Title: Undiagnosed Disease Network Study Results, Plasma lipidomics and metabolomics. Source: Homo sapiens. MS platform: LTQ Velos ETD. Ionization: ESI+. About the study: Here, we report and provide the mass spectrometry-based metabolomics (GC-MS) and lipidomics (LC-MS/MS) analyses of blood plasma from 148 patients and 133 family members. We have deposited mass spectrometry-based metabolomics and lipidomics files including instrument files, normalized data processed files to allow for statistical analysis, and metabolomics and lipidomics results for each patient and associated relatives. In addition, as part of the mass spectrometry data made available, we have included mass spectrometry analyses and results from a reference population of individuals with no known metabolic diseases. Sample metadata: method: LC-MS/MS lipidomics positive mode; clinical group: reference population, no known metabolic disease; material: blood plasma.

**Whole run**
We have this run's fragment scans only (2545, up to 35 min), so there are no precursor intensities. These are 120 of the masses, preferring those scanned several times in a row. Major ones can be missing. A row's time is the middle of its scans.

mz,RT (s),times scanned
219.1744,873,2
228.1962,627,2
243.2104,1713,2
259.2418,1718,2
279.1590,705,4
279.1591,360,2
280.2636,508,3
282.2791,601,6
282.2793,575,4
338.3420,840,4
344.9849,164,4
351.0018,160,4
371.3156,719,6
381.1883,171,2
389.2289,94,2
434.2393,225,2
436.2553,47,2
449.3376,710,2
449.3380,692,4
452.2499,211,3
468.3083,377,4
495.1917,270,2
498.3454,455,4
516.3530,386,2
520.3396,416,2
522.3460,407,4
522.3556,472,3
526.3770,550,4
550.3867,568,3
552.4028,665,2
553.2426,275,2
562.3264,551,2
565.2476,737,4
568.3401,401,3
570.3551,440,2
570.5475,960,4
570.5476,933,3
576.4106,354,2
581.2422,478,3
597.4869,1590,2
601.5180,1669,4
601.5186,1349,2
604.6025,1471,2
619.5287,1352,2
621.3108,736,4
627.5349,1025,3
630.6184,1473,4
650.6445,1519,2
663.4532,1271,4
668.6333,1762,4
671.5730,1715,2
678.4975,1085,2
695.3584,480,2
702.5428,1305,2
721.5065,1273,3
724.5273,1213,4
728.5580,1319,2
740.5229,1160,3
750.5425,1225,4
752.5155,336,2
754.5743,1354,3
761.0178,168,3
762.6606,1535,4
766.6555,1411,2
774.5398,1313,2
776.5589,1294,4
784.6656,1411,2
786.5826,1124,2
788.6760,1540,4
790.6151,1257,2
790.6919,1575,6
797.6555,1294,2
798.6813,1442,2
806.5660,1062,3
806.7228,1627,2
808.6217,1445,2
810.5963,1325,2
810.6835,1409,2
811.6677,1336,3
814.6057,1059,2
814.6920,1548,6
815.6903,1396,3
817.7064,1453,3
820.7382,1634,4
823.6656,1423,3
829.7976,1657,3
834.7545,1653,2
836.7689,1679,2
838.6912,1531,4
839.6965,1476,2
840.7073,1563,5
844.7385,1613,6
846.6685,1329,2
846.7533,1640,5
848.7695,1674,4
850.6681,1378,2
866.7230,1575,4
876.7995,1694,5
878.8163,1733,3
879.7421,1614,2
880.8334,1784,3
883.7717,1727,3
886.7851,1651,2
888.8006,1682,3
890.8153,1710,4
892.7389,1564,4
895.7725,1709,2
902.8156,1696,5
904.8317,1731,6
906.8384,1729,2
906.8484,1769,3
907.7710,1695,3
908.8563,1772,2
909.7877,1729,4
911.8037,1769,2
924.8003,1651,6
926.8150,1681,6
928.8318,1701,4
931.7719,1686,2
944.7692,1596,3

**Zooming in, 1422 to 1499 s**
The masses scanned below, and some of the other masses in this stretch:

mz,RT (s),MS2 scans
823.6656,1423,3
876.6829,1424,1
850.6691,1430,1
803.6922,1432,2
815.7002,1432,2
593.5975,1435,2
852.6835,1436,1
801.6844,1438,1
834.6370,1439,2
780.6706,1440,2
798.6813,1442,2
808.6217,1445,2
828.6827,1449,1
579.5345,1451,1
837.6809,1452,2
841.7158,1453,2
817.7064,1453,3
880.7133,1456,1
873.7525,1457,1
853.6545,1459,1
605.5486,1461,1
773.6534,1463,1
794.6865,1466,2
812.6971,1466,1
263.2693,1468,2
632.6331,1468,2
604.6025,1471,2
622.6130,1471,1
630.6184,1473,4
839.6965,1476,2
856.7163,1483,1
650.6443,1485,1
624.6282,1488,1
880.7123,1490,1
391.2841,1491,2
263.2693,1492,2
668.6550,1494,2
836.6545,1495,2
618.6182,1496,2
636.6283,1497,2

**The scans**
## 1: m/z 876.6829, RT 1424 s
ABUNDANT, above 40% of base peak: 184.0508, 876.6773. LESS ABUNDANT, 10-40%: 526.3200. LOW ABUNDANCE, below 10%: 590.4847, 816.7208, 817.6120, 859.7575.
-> Best ion formula, uncertain: C52H95NO7P+. A better scan would help confirm this.

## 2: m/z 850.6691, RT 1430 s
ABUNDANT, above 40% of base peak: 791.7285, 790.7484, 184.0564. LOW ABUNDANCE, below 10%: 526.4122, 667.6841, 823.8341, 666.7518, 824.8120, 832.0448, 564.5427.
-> Best ion formula, uncertain: C50H93NO7P+. A better scan would help confirm this. Some main peaks are unassigned, so the spectrum may be mixed.

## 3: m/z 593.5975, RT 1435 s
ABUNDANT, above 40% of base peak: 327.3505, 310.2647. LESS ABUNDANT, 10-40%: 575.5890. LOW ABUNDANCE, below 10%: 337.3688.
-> Best ion formula, uncertain: C38H77N2O2+. Confidence 0.89.
Structure candidates for C38H76N2O2 [M+H]+, most likely first:
- 33% CCCCCCCCCCCCCCCCCC(=O)NCCNC(=O)CCCCCCCCCCCCCCCCC
- 67% something else
Peak formulas, by exact mass:
- 575.5890 C38H75N2O+

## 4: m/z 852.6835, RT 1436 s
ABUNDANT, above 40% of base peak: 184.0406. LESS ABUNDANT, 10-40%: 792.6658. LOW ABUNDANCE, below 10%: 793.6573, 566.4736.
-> Best ion formula, uncertain: C50H95NO7P+. A better scan would help confirm this.

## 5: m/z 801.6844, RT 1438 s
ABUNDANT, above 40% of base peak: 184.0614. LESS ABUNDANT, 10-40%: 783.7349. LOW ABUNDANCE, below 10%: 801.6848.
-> Best ion formula, uncertain: C46H94N2O6P+.

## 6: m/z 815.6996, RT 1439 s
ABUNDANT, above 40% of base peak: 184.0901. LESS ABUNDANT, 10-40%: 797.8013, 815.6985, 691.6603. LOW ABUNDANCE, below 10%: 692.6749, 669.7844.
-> Best ion formula, uncertain: C47H96N2O6P+. A better scan would help confirm this.

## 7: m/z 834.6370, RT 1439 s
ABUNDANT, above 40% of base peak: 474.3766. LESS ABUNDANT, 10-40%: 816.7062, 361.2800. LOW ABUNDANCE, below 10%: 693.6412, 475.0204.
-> Best ion formula, uncertain: C49H89NO7P+. A better scan would help confirm this.

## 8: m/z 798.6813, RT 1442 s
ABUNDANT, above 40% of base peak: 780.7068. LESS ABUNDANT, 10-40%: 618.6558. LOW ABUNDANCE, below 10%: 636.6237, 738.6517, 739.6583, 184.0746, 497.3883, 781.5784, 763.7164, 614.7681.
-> Ion formula C47H92NO8+; adduct and structure open. A better scan would help confirm this.

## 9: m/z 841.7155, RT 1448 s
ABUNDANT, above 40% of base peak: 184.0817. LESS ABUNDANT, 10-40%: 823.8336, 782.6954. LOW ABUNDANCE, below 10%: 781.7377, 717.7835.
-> Best ion formula, uncertain: C49H98N2O6P+. A better scan would help confirm this.

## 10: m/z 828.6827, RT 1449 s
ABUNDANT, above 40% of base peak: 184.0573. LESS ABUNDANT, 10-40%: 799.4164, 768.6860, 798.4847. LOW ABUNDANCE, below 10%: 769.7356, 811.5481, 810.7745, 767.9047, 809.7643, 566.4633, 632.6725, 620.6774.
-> Ion formula C48H95NO7P+; adduct and structure open. A better scan would help confirm this.

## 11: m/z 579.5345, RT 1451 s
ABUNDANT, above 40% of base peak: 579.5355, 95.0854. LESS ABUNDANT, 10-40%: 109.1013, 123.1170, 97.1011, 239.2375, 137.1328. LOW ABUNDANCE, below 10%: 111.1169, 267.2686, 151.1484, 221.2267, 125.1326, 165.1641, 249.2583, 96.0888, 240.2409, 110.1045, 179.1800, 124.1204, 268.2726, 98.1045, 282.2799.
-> Best ion formula, uncertain: C37H71O4+.
Peak formulas, by exact mass:
- 95.0854 C7H11+
- 97.1011 C7H13+
- 109.1013 C8H13+
- 111.1169 C8H15+
- 123.1170 C9H15+
- 125.1326 C9H17+
- 137.1328 C10H17+
- 151.1484 C11H19+
- 165.1641 C12H21+
- 221.2267 C16H29+
- 239.2375 C16H31O+
- 249.2583 C18H33+
- 267.2686 C18H35O+
- 579.5355 precursor

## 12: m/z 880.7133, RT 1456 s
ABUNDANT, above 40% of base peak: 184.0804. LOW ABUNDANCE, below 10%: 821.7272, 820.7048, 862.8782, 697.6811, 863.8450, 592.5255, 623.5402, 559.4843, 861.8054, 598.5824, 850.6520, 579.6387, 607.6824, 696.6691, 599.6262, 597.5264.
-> Ion formula C52H99NO7P+; adduct and structure open. A better scan would help confirm this.

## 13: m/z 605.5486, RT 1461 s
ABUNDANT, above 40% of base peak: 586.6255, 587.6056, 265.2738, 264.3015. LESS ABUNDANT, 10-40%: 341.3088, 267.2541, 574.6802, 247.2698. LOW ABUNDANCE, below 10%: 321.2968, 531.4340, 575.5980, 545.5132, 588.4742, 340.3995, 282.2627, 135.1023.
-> Best ion formula, uncertain: C39H73O4+. A better scan would help confirm this.

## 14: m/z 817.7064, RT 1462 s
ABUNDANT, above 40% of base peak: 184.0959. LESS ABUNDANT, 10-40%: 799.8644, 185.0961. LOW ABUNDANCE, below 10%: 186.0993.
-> Best ion formula, uncertain: C47H96N2O6P+. What was isolated is the M+2 isotope of that ion.

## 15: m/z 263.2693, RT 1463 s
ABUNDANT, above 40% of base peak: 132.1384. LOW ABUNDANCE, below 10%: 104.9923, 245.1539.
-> Best ion formula, uncertain: C14H35N2O2+. Confidence 0.74.
Peak formulas, by exact mass:
- 132.1384 C7H18NO+

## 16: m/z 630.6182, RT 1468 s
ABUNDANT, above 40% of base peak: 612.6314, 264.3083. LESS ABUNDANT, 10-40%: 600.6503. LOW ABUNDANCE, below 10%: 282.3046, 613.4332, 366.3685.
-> Ion formula C42H80NO2+; adduct and structure open. A better scan would help confirm this. Some main peaks are unassigned, so the spectrum may be mixed.

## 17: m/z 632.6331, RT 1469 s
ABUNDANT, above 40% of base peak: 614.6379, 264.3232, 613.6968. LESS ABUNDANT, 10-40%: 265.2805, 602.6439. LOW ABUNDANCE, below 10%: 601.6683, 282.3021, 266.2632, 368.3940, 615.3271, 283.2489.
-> Ion formula C42H82NO2+; adduct and structure open. A better scan would help confirm this. Some main peaks are unassigned, so the spectrum may be mixed.

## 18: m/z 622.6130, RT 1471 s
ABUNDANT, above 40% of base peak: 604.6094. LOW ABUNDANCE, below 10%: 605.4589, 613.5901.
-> Best ion formula, uncertain: C40H80NO3+.

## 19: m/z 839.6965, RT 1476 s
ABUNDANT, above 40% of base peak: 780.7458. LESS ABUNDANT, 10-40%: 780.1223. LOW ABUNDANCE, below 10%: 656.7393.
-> Best ion formula, uncertain: C47H97N2NaO6P+. A better scan would help confirm this. Some main peaks are unassigned, so the spectrum may be mixed.

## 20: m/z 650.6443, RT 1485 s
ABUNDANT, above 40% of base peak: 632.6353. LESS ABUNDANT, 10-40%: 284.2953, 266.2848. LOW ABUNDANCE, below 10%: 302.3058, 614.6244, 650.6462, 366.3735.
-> A weak lead: Cer 42:1;O2, C42H83NO3, [M+H]+. Confidence 0.67.
Peak formulas, by exact mass:
- 266.2848 C18H36N+
- 284.2953 C18H38NO+
- 302.3058 C18H40NO2+
- 614.6244 C42H80NO+
- 632.6353 C42H82NO2+
- 650.6462 precursor

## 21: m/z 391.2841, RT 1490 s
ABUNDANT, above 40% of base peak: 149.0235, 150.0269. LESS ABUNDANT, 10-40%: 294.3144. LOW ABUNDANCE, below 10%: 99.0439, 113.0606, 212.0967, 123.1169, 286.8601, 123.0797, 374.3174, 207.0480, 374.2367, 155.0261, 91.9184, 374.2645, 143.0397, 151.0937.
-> Ion C24H39O4+, likely [M+H]+ of C24H38O4; structure open. Confidence 0.84. Class: Benzene and substituted derivatives.
Structure candidates for C24H38O4 [M+H]+, most likely first:
- 9% Dioctyl Phthalate, CCCCCCCCOC(=O)c1ccccc1C(=O)OCCCCCCCC
- 4% Di-n-2-propylpentylphthalate, CCCC(CCC)COC(=O)c1ccccc1C(=O)OCC(CCC)CCC
- 87% something else
Peak formulas, by exact mass:
- 99.0439 C5H7O2+
- 113.0606 C6H9O2+
- 123.0797 C8H11O+
- 123.1169 C9H15+
- 149.0235 C8H5O3+

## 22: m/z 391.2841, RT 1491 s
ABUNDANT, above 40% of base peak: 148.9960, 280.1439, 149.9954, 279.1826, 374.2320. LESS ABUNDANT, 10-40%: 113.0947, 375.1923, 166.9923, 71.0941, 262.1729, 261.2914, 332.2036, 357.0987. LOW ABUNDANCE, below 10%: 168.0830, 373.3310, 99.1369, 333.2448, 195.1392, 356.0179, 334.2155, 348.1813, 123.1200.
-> Best ion formula, uncertain: C24H39O4+. Some main peaks are unassigned, so the spectrum may be mixed.

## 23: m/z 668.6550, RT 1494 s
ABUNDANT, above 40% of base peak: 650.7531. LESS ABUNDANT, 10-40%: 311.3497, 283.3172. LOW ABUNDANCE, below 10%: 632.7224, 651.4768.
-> Ion formula C42H86NO4+; adduct and structure open. A better scan would help confirm this. Some main peaks are unassigned, so the spectrum may be mixed.

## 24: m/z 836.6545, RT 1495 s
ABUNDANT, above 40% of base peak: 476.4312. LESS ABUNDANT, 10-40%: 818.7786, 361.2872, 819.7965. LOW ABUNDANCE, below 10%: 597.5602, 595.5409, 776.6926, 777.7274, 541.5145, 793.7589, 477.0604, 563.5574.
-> Ion formula C49H91NO7P+; adduct and structure open. A better scan would help confirm this.

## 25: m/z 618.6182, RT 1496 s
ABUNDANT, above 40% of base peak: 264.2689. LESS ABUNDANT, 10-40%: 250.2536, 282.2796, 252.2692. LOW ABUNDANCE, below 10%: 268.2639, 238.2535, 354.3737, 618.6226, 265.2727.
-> Ion formula C41H80NO2+; adduct and structure open. Confidence 1.00. Class: Sphingolipids.
Peak formulas, by exact mass:
- 250.2536 C17H32N+
- 252.2692 C17H34N+
- 264.2689 C18H34N+
- 268.2639 C17H34NO+
- 282.2796 C18H36NO+
- 618.6226 precursor

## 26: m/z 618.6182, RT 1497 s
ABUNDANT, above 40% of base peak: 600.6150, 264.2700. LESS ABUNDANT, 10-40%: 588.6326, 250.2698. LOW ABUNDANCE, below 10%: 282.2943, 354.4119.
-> Ion formula C41H80NO2+; adduct and structure open. A better scan would help confirm this.

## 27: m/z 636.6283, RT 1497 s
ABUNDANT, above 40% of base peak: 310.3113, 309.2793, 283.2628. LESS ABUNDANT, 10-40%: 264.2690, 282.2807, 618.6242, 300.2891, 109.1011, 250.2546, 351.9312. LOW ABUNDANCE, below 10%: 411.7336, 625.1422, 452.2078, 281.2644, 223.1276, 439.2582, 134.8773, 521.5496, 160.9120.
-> ceramide; Cer 41:1;O2; C41H81NO3; [M+H]+.
Peak formulas, by exact mass:
- 109.1011 C8H13+
- 264.2690 C18H34N+
- 283.2628 C18H35O2+
- 300.2891 C18H38NO2+
- 309.2793 C20H37O2+
- 310.3113 C20H40NO+

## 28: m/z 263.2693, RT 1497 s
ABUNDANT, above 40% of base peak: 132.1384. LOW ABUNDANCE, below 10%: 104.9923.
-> Best ion formula, uncertain: C14H35N2O2+. Confidence 0.74.
Peak formulas, by exact mass:
- 132.1384 C7H18NO+

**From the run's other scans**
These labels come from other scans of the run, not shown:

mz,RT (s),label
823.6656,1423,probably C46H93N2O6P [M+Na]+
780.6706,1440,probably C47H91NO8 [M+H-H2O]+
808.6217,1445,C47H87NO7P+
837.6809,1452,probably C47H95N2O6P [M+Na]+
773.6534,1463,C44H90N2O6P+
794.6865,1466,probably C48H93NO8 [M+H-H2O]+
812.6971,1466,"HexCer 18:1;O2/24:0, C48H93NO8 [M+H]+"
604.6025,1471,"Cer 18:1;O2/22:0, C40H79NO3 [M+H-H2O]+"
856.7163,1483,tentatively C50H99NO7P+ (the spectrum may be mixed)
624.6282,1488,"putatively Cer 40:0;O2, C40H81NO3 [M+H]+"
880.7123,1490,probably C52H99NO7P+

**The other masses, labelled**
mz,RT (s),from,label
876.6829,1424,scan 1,tentatively C52H95NO7P+
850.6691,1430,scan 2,tentatively C50H93NO7P+ (the spectrum may be mixed)
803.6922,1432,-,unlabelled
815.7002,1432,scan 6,tentatively C47H96N2O6P+
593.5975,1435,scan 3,tentatively C38H77N2O2+
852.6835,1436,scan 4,tentatively C50H95NO7P+
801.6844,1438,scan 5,tentatively C46H94N2O6P+
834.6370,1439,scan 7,tentatively C49H89NO7P+
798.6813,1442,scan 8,probably C47H92NO8+
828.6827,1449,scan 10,probably C48H95NO7P+
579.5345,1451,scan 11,tentatively C37H71O4+
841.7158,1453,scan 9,tentatively C49H98N2O6P+
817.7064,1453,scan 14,perhaps an isotope peak of C47H96N2O6P+
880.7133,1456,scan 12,probably C52H99NO7P+
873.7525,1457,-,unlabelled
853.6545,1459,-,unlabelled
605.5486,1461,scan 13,tentatively C39H73O4+
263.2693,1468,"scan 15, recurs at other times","tentatively C14H35N2O2+ (perhaps background, or a peak's tail)"
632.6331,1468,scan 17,probably C42H82NO2+ (the spectrum may be mixed)
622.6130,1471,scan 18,tentatively C40H80NO3+
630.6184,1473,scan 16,probably C42H80NO2+ (the spectrum may be mixed)
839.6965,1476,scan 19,tentatively C47H97N2NaO6P+ (the spectrum may be mixed)
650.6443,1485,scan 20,"tentatively Cer 42:1;O2, C42H83NO3 [M+H]+"
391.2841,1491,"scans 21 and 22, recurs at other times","probably C24H38O4 [M+H]+ (perhaps background, or a peak's tail)"
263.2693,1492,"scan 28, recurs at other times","tentatively C14H35N2O2+ (perhaps background, or a peak's tail)"
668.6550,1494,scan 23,probably C42H86NO4+ (the spectrum may be mixed)
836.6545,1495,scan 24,probably C49H91NO7P+
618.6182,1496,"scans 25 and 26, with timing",probably [M+H-H2O]+ of the molecule that gives 636.6283 (Cer 41:1;O2)
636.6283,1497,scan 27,"Cer 41:1;O2, C41H81NO3 [M+H]+"

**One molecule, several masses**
- At 1497 s, 2 masses probably come from one molecule, Cer 41:1;O2 (C41H81NO3): 636.6283 [M+H]+ and 618.6182 [M+H-H2O]+.